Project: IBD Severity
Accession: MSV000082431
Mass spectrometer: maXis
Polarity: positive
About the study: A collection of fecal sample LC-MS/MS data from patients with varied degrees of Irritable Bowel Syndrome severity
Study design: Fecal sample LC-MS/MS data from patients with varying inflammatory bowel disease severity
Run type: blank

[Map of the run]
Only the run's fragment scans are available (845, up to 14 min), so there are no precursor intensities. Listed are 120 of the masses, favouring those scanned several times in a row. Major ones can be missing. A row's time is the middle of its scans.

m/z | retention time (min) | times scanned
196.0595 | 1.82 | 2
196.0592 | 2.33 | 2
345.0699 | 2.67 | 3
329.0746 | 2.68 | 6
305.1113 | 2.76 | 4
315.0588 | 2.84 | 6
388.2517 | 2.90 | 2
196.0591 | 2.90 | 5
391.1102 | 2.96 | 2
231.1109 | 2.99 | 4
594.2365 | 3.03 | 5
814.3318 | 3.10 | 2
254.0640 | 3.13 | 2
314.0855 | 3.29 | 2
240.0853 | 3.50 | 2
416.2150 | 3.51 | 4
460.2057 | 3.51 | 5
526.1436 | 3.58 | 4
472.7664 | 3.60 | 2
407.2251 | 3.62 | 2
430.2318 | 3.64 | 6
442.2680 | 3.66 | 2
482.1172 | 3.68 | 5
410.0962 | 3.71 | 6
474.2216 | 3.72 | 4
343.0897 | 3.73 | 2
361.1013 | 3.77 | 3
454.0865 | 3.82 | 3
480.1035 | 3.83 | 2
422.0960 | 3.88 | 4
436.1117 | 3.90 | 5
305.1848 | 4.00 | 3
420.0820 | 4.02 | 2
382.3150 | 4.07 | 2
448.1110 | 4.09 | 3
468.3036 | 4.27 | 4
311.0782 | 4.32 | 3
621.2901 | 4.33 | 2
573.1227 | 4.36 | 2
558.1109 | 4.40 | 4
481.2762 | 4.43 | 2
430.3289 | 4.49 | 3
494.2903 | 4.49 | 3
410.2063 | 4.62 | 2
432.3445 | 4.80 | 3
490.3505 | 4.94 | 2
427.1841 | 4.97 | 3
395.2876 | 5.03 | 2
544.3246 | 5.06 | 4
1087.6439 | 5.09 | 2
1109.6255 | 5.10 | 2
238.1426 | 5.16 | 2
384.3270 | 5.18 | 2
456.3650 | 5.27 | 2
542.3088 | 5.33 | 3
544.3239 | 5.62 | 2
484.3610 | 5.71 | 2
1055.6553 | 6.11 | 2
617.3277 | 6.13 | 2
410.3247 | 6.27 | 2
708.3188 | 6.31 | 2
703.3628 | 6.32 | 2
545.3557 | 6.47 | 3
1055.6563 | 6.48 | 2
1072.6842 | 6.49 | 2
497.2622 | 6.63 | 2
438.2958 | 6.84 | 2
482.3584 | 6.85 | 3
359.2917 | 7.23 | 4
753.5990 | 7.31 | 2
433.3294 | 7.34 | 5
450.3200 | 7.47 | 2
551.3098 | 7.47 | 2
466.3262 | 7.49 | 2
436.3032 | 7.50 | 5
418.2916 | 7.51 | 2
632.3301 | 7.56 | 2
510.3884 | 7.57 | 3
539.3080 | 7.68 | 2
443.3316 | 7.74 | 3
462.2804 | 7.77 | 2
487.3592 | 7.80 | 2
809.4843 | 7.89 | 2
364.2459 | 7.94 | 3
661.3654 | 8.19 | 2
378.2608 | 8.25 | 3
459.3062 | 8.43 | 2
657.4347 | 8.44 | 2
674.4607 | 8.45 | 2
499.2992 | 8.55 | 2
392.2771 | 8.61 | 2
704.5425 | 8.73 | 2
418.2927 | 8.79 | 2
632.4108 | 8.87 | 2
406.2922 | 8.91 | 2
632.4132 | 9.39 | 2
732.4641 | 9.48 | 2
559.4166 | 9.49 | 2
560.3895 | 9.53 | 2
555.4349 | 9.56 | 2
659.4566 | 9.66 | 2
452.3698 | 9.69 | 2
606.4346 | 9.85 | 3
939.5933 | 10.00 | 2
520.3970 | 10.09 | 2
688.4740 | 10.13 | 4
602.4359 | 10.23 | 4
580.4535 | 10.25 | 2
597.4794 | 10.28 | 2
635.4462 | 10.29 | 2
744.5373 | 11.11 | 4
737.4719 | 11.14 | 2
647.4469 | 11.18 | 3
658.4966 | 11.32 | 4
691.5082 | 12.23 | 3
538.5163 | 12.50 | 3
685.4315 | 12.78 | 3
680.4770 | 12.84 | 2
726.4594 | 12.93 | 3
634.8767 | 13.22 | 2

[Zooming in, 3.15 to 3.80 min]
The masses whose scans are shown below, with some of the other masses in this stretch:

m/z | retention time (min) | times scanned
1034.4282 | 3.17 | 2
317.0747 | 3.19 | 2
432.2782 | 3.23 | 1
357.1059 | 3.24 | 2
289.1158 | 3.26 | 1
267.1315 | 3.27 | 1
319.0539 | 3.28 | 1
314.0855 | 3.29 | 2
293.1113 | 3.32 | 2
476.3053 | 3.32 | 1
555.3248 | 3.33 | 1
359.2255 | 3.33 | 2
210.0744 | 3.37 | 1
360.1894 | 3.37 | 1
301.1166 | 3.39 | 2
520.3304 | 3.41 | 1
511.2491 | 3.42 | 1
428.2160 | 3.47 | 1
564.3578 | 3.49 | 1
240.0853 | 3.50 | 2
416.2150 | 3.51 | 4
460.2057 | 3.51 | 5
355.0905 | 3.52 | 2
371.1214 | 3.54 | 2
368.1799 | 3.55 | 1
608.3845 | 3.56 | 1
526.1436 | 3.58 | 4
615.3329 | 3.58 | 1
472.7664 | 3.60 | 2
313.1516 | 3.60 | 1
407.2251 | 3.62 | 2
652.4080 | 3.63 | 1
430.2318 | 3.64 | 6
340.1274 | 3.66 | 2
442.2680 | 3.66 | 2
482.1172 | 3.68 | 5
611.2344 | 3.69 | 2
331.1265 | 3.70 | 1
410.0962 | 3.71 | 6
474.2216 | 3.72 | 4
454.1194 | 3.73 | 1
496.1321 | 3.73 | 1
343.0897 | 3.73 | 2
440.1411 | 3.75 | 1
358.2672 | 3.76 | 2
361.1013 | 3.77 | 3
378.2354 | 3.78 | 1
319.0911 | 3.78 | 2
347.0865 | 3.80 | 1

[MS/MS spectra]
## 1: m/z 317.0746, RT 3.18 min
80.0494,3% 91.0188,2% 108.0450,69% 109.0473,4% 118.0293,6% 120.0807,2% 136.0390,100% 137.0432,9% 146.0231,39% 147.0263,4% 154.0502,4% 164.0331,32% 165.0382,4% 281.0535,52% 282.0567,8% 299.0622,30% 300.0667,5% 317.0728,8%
Losses from the precursor: H2O to 299.0622, 2 H2O to 281.0535. Candidate ion formulas, none certain: C15H13N2O6+ 0.85. If right, neutral C15H12N2O6, [M+H]+. Under C15H13N2O6+: peaks explained: 299.0622 C15H11N2O5+, 281.0535 C15H9N2O4+, 164.0331 C8H6NO3+, 154.0502 C7H8NO3+, 136.0390 C7H6NO2+, 118.0293 C7H4NO+, 108.0450 C6H6NO+. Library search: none.

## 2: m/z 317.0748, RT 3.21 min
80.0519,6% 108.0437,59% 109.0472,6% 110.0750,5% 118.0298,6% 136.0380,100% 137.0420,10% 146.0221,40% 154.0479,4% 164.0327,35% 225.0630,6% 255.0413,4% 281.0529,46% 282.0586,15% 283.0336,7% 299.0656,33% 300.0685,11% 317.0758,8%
Losses from the precursor: H2O to 299.0656, 2 H2O to 281.0529. No formula scored well. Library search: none.

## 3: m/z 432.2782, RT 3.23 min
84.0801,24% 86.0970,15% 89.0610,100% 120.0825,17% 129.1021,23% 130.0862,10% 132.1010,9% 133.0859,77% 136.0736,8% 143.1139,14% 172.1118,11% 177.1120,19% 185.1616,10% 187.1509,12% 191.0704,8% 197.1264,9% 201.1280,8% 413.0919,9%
Tentative composition C18H42NO10+. This spectrum alone may not be enough to confirm it.

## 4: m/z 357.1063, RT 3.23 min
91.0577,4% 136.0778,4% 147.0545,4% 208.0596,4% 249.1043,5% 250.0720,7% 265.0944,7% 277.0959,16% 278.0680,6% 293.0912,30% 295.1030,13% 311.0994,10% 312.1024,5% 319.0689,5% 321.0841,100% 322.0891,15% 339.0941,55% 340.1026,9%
C18H17N2O6+; most likely C18H16N2O6 as [M+H]+. No structure assigned. Estimated probability 0.94.
Peak assignments:
- 339.0941 C18H15N2O5+
- 321.0841 C18H13N2O4+
- 311.0994 C17H15N2O4+
- 293.0912 C17H13N2O3+
- 277.0959 C17H13N2O2+
- 265.0944 C16H13N2O2+
- 208.0596 C10H10NO4+
- 147.0545 C8H7N2O+
Possible structures for C18H16N2O6 [M+H]+ (probability):
- minocromil, CCCc1c2nc(C(=O)O)cc(NC)c2cc2c(=O)cc(C(=O)O)oc12 6%
- CC1(C)C=Cc2cc(-c3c(C(=O)O)c(N)[nH]c(=O)c3C(=O)O)ccc2O1 3%
- CCCCc1cc2c(=O)cc(C(=O)O)[nH]c2c2c(=O)cc(C(=O)O)[nH]c12 3%
- not listed 88%

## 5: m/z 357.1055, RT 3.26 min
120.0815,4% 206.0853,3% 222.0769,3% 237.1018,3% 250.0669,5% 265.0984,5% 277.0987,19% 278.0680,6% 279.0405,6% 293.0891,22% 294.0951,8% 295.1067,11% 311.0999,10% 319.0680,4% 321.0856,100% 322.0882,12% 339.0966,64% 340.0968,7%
C18H17N2O6+; most likely C18H16N2O6 as [M+H]+. No structure assigned. Estimated probability 0.96.
Peak assignments:
- 339.0966 C18H15N2O5+
- 321.0856 C18H13N2O4+
- 311.0999 C17H15N2O4+
- 295.1067 C17H15N2O3+
- 293.0891 C17H13N2O3+
Possible structures for C18H16N2O6 [M+H]+ (probability):
- minocromil, CCCc1c2nc(C(=O)O)cc(NC)c2cc2c(=O)cc(C(=O)O)oc12 6%
- CC1(C)C=Cc2cc(-c3c(C(=O)O)c(N)[nH]c(=O)c3C(=O)O)ccc2O1 3%
- CCCCc1cc2c(=O)cc(C(=O)O)[nH]c2c2c(=O)cc(C(=O)O)[nH]c12 3%
- not listed 88%

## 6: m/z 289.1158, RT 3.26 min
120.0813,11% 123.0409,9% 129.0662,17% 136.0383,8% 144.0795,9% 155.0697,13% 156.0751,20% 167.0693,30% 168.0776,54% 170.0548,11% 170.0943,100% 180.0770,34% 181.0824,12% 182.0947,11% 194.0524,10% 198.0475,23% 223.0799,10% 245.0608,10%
C15H17N2O4+; most likely C15H16N2O4 as [M+H]+. No structure assigned. A better scan would help confirm this. Estimated probability 0.80.
Peak assignments:
- 182.0947 C13H12N+
- 170.0943 C12H12N+
- 167.0693 C9H11O3+
- 155.0697 C8H11O3+
- 144.0795 C10H10N+
- 136.0383 C7H6NO2+
- 129.0662 C5H9N2O2+
- 123.0409 C2H7N2O4+
- 120.0813 C8H10N+
Possible structures for C15H16N2O4 [M+H]+ (probability):
- O=C(O)CCC1NC(C(=O)O)Cc2c1[nH]c1ccccc21 28%
- O=C(O)CCC1(C(=O)O)NCCc2c1[nH]c1ccccc21 6%
- not listed 66%

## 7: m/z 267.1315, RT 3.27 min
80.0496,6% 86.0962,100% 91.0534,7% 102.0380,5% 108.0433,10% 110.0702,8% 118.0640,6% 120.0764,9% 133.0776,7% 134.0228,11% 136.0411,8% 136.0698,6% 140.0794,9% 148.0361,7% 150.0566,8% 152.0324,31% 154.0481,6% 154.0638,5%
Candidate ion formulas, none certain: C13H19N2O4+ 0.75. If right, neutral C13H18N2O4, [M+H]+. Under C13H19N2O4+: peaks explained: 154.0638 C11H8N+, 154.0481 C7H8NO3+, 152.0324 C7H6NO3+, 134.0228 C7H4NO2+, 118.0640 C8H8N+, 108.0433 C6H6NO+, 91.0534 C7H7+, 86.0962 C5H12N+, 80.0496 C5H6N+. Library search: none.

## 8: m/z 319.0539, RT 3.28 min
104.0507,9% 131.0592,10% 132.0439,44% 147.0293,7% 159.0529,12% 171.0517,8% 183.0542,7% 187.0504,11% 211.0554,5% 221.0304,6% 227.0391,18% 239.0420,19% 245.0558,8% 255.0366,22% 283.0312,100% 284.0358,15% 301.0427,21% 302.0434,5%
Losses from the precursor: H2O to 301.0427, 2 H2O to 283.0312, CH2O2 + H2O to 255.0366. No formula scored well. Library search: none.

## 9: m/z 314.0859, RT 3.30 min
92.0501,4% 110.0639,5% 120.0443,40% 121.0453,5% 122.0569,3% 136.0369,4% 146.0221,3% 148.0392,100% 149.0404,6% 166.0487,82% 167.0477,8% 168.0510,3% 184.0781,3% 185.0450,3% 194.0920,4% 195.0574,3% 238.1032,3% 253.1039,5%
C13H16NO8+; most likely C13H15NO8 as [M+H]+. No structure assigned. Estimated probability 0.95.
Peak assignments:
- 167.0477 C12H7O+
- 166.0487 C8H8NO3+
- 148.0392 C8H6NO2+
- 120.0443 C7H6NO+

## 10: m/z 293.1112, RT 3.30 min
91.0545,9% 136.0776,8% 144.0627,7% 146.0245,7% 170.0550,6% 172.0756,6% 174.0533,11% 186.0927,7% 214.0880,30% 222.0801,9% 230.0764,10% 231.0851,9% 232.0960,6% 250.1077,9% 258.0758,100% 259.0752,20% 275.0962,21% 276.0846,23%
Composition C14H17N2O5+; not identified further. Estimated probability 1.00.
Peak assignments:
- 276.0846 C14H14NO5+
- 258.0758 C14H12NO4+
- 250.1077 C13H16NO4+
- 232.0960 C13H14NO3+
- 174.0533 C10H8NO2+
- 172.0756 C11H10NO+
- 91.0545 C7H7+

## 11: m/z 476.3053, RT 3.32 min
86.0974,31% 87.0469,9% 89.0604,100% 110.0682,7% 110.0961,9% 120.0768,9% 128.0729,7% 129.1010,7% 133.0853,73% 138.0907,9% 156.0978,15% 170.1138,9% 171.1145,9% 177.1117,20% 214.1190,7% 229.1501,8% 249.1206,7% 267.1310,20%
Tentative composition C20H46NO11+. Estimated probability 0.64.
Peak assignments:
- 177.1117 C8H17O4+
- 171.1145 C13H15+
- 133.0853 C6H13O3+
- 89.0604 C4H9O2+

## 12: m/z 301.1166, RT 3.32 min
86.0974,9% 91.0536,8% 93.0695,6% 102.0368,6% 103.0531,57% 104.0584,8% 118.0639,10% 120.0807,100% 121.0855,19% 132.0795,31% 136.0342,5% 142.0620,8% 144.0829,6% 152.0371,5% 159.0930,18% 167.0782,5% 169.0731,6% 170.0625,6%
Tentative composition C16H17N2O4+. Estimated probability 0.55.
Peak assignments:
- 132.0795 C9H10N+
- 120.0807 C8H10N+
- 118.0639 C8H8N+
- 103.0531 C8H7+
- 93.0695 C7H9+
- 91.0536 C7H7+

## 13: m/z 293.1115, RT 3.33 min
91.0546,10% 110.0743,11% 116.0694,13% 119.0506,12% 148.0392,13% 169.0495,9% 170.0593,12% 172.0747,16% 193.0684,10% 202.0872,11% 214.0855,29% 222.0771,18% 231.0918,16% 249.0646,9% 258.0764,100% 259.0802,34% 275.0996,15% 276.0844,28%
Tentative composition C14H17N2O5+. Estimated probability 0.79.
Peak assignments:
- 276.0844 C14H14NO5+
- 275.0996 C14H15N2O4+
- 258.0764 C14H12NO4+
- 214.0855 C13H12NO2+
- 172.0747 C11H10NO+
- 170.0593 C11H8NO+
- 169.0495 C8H9O4+
- 148.0392 C8H6NO2+
- 116.0694 C5H10NO2+
- 91.0546 C7H7+

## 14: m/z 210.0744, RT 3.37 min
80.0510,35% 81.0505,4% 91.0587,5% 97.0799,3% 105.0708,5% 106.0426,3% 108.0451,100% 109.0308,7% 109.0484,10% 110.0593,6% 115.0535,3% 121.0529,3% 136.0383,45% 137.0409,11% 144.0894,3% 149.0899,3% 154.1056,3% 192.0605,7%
[M+H]+ of C10H11NO4; best candidate, uncertain: 2-hydroxy-5-(propanoylamino)benzoic acid, CCC(=O)Nc1ccc(O)c(C(=O)O)c1. Estimated probability 0.59.
Peak assignments:
- 136.0383 C7H6NO2+
- 110.0593 C6H8NO+
- 108.0451 C6H6NO+
- 105.0708 C8H9+
Possible structures for C10H11NO4 [M+H]+ (probability):
- 2-hydroxy-5-(propanoylamino)benzoic acid, CCC(=O)Nc1ccc(O)c(C(=O)O)c1 59%
- not listed 41%

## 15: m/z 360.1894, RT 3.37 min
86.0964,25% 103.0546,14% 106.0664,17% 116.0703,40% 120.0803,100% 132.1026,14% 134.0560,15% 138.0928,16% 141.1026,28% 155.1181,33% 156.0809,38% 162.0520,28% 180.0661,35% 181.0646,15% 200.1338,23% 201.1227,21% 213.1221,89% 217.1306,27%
Tentative composition C19H26N3O4+. Estimated probability 0.53.
Peak assignments:
- 217.1306 C13H17N2O+
- 213.1221 C10H17N2O3+
- 201.1227 C9H17N2O3+
- 181.0646 C13H9O+
- 180.0661 C9H10NO3+
- 156.0809 C11H10N+
- 155.1181 C8H15N2O+
- 141.1026 C7H13N2O+
- 134.0560 C3H8N3O3+
- 132.1026 C6H14NO2+
- 120.0803 C8H10N+
- 116.0703 C5H10NO2+
- 103.0546 C8H7+
- 86.0964 C5H12N+
Possible structures for C19H25N3O4 [M+H]+ (probability):
- Phe-Pro-Pro, NC(Cc1ccccc1)C(=O)N1CCCC1C(=O)N1CCCC1C(=O)O 32%
- Pro-Phe-Pro, O=C(NC(Cc1ccccc1)C(=O)N1CCCC1C(=O)O)C1CCCN1 4%
- not listed 64%

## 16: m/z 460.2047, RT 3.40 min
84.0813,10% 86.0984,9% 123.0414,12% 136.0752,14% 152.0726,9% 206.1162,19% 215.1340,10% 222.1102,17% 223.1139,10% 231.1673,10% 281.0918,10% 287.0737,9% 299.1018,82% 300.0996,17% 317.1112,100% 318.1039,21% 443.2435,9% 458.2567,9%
Tentative composition C23H30N3O7+. A better scan would help confirm this. Estimated probability 0.72.
Peak assignments:
- 318.1039 C15H16N3O5+
- 317.1112 C16H17N2O5+
- 300.0996 C20H14NO2+
- 299.1018 C16H15N2O4+
- 281.0918 C16H13N2O3+
- 231.1673 C11H23N2O3+
- 222.1102 C12H16NO3+
- 206.1162 C12H16NO2+
- 136.0752 C8H10NO+
- 84.0813 C5H10N+

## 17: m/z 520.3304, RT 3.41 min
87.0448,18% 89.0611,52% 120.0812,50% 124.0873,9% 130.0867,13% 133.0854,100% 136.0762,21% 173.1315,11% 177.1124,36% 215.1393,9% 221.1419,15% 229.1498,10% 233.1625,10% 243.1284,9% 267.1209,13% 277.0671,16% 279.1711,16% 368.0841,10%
Tentative composition C22H50NO12+. Estimated probability 0.83.
Peak assignments:
- 279.1711 C20H23O+
- 267.1209 C14H19O5+
- 177.1124 C8H17O4+
- 173.1315 C13H17+
- 133.0854 C6H13O3+
- 87.0448 C4H7O2+

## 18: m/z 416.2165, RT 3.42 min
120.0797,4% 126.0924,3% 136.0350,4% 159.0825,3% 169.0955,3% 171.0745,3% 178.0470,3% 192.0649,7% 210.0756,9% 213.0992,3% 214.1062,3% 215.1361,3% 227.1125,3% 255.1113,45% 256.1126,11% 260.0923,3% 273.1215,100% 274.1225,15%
Tentative composition C22H30N3O5+. Estimated probability 0.62.
Peak assignments:
- 273.1215 C15H17N2O3+
- 255.1113 C15H15N2O2+
- 210.0756 C10H12NO4+
- 192.0649 C10H10NO3+

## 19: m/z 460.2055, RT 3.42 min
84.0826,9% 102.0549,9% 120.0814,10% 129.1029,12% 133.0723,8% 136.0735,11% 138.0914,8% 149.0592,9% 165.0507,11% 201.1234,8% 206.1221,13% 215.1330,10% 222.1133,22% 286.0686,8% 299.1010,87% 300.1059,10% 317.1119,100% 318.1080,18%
Tentative composition C23H30N3O7+. A better scan would help confirm this. Estimated probability 0.72.
Peak assignments:
- 317.1119 C16H17N2O5+
- 299.1010 C16H15N2O4+
- 286.0686 C15H12NO5+
- 201.1234 C9H17N2O3+
- 165.0507 C4H9N2O5+
- 149.0592 C9H9O2+
- 138.0914 C8H12NO+
- 129.1029 C6H13N2O+
- 120.0814 C8H10N+
- 102.0549 C4H8NO2+

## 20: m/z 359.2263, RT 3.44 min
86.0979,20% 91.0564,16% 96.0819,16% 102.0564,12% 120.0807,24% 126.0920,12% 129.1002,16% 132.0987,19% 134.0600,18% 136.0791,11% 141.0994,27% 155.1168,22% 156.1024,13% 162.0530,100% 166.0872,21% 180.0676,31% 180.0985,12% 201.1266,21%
By mass alone: 156.1024 C8H14NO2+, 126.0920 C7H12NO+, 120.0807 C8H10N+. No formula scored well. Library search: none.

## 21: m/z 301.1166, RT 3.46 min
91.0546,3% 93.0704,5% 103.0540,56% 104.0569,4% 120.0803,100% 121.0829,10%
C16H17N2O4+; most likely C16H16N2O4 as [M+H]+. No structure assigned. Estimated probability 0.96.
Peak assignments:
- 120.0803 C8H10N+
- 103.0540 C8H7+
- 93.0704 C7H9+
Possible structures for C16H16N2O4 [M+H]+ (probability):
- NC(Cc1ccccc1)C(=O)Nc1ccc(O)c(C(=O)O)c1 (in silico) 23%
- not listed 77%

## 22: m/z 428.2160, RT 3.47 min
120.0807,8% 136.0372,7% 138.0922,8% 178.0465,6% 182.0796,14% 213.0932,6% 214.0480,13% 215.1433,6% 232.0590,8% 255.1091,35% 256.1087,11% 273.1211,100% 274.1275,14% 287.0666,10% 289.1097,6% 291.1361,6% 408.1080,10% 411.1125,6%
Tentative composition C23H30N3O5+. Estimated probability 0.57.
Peak assignments:
- 291.1361 C20H19O2+
- 287.0666 C14H11N2O5+
- 273.1211 C15H17N2O3+
- 232.0590 C12H10NO4+
- 215.1433 C15H19O+
- 214.0480 C12H8NO3+
- 182.0796 C9H12NO3+
- 178.0465 C4H8N3O5+
- 136.0372 C7H6NO2+
- 120.0807 C8H10N+

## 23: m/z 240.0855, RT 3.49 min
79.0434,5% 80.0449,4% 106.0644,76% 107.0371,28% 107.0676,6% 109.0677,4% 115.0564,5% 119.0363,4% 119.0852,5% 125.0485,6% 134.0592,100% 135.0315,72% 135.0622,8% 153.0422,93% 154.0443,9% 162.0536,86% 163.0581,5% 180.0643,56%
C11H14NO5+; most likely C11H13NO5 as [M+H]+. No structure assigned. Estimated probability 0.97. Class: Carboxylic acids and derivatives.
Peak assignments:
- 180.0643 C9H10NO3+
- 162.0536 C9H8NO2+
- 134.0592 C8H8NO+
- 119.0852 C9H11+
- 106.0644 C7H8N+

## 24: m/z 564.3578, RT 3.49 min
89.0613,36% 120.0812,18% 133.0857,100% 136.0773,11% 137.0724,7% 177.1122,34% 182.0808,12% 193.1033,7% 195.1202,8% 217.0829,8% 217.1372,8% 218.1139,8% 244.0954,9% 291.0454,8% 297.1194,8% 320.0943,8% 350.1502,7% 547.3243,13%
Likely dodecaethylene glycol, OCCOCCOCCOCCOCCOCCOCCOCCOCCOCCOCCOCCO (C24H50O13, [M+NH4]+). Estimated probability 0.82.
Peak assignments:
- 244.0954 C14H14NO3+
- 217.0829 C13H13O3+
- 195.1202 C8H19O5+ (*OCCOCCOCCOCCO)
- 182.0808 C9H12NO3+
- 177.1122 C8H17O4+ (*CCOCCOCCOCCO)
- 133.0857 C6H13O3+ (*CCOCCOCCO)
Possible structures for C24H50O13 [M+NH4]+ (probability):
- dodecaethylene glycol, OCCOCCOCCOCCOCCOCCOCCOCCOCCOCCOCCOCCO 82%
- not listed 18%

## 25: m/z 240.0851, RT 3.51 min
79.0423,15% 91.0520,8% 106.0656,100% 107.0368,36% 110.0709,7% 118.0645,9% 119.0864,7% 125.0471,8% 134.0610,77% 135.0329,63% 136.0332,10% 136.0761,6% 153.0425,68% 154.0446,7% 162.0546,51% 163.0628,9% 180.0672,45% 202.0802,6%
C11H14NO5+; most likely C11H13NO5 as [M+H]+. No structure assigned. Estimated probability 0.95.
Peak assignments:
- 162.0546 C9H8NO2+
- 136.0761 C8H10NO+
- 119.0864 C9H11+
- 118.0645 C8H8N+
- 106.0656 C7H8N+

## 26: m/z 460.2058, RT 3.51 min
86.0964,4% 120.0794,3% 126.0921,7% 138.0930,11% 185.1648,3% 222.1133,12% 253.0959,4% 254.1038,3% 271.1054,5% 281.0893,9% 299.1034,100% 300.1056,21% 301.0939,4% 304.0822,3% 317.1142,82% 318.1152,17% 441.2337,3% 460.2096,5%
Tentative composition C23H30N3O7+. Estimated probability 0.73.
Peak assignments:
- 460.2096 C23H30N3O7+ precursor
- 281.0893 C16H13N2O3+
- 271.1054 C15H15N2O3+
- 126.0921 C7H12NO+
- 86.0964 C5H12N+

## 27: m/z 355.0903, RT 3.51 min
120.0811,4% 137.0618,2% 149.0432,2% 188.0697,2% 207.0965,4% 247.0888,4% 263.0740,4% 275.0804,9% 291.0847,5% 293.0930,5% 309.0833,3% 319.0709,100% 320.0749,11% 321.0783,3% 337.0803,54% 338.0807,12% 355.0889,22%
C18H15N2O6+; most likely C18H14N2O6 as [M+H]+. No structure assigned. Estimated probability 0.79.
Peak assignments:
- 355.0889 C18H15N2O6+ precursor
- 337.0803 C18H13N2O5+
- 319.0709 C18H11N2O4+
- 293.0930 C17H13N2O3+
- 275.0804 C17H11N2O2+
Possible structures for C18H14N2O6 [M+H]+ (probability):
- pyrazolofluostatin B, CC1(O)c2[nH]nc3c(O)c4c(c(c23)C(O)C1O)C(=O)c1cccc(O)c1-4 17%
- not listed 83%

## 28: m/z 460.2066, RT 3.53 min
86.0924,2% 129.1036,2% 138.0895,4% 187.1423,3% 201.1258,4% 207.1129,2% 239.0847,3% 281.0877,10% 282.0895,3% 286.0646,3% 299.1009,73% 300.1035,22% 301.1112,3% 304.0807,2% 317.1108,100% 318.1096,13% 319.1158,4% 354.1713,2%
Tentative composition C23H30N3O7+. Estimated probability 0.73.
Peak assignments:
- 317.1108 C16H17N2O5+
- 299.1009 C16H15N2O4+
- 138.0895 C8H12NO+

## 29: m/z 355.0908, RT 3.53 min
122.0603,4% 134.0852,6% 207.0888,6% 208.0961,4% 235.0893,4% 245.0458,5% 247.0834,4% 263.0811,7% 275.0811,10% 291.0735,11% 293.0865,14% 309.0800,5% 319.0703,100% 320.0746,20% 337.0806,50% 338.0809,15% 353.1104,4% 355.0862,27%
C18H15N2O6+; most likely C18H14N2O6 as [M+H]+. No structure assigned. Estimated probability 0.77.
Peak assignments:
- 337.0806 C18H13N2O5+
- 319.0703 C18H11N2O4+
- 291.0735 C17H11N2O3+
- 275.0811 C17H11N2O2+
- 263.0811 C16H11N2O2+
- 247.0834 C16H11N2O+
- 122.0603 C7H8NO+
Possible structures for C18H14N2O6 [M+H]+ (probability):
- pyrazolofluostatin B, CC1(O)c2[nH]nc3c(O)c4c(c(c23)C(O)C1O)C(=O)c1cccc(O)c1-4 17%
- not listed 83%

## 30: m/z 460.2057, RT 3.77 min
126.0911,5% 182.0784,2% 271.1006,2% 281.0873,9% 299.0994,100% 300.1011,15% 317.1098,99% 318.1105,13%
Tentative composition C23H30N3O7+. Estimated probability 0.73.
Peak assignments:
- 317.1098 C16H17N2O5+
- 299.0994 C16H15N2O4+
- 126.0911 C7H12NO+

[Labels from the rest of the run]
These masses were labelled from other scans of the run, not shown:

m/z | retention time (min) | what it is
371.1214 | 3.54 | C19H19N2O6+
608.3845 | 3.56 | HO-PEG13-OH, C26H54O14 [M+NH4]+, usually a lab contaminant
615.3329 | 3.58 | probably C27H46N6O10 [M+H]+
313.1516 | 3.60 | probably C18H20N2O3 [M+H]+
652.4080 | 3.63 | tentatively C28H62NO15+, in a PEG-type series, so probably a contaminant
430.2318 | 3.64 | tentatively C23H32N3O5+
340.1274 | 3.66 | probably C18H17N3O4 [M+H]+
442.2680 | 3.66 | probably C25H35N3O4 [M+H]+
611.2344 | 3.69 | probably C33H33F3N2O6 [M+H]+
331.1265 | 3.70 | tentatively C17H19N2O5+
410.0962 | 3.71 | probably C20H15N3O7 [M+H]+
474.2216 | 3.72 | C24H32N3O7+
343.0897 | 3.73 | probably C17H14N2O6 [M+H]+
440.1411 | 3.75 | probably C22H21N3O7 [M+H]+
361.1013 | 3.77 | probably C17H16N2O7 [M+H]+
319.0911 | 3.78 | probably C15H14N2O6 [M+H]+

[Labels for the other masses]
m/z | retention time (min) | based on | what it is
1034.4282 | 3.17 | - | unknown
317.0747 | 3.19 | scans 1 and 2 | unknown
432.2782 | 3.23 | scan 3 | tentatively C18H42NO10+, in a PEG-type series, so probably a contaminant
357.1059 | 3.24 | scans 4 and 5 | probably C18H16N2O6 [M+H]+
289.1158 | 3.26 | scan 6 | probably C15H16N2O4 [M+H]+
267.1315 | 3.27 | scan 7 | unknown
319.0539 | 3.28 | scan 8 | unknown
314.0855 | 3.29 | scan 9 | probably C13H15NO8 [M+H]+
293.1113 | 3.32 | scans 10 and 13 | C14H17N2O5+
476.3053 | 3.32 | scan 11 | tentatively C20H46NO11+, in a PEG-type series, so probably a contaminant
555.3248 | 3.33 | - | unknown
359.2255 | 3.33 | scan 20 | unknown
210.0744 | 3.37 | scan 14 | tentatively 2-hydroxy-5-(propanoylamino)benzoic acid, C10H11NO4 [M+H]+
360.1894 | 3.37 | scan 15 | tentatively C19H26N3O4+
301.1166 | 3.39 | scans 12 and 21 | probably C16H16N2O4 [M+H]+
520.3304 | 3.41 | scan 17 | tentatively C22H50NO12+, in a PEG-type series, so probably a contaminant
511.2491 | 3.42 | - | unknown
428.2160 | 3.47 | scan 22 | tentatively C23H30N3O5+
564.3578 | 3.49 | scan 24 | likely dodecaethylene glycol, C24H50O13 [M+NH4]+, usually a lab contaminant
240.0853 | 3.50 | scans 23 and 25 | probably C11H13NO5 [M+H]+
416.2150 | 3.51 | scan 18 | tentatively C22H30N3O5+
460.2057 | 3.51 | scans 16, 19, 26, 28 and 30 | tentatively C23H30N3O7+
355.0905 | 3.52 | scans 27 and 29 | probably C18H14N2O6 [M+H]+
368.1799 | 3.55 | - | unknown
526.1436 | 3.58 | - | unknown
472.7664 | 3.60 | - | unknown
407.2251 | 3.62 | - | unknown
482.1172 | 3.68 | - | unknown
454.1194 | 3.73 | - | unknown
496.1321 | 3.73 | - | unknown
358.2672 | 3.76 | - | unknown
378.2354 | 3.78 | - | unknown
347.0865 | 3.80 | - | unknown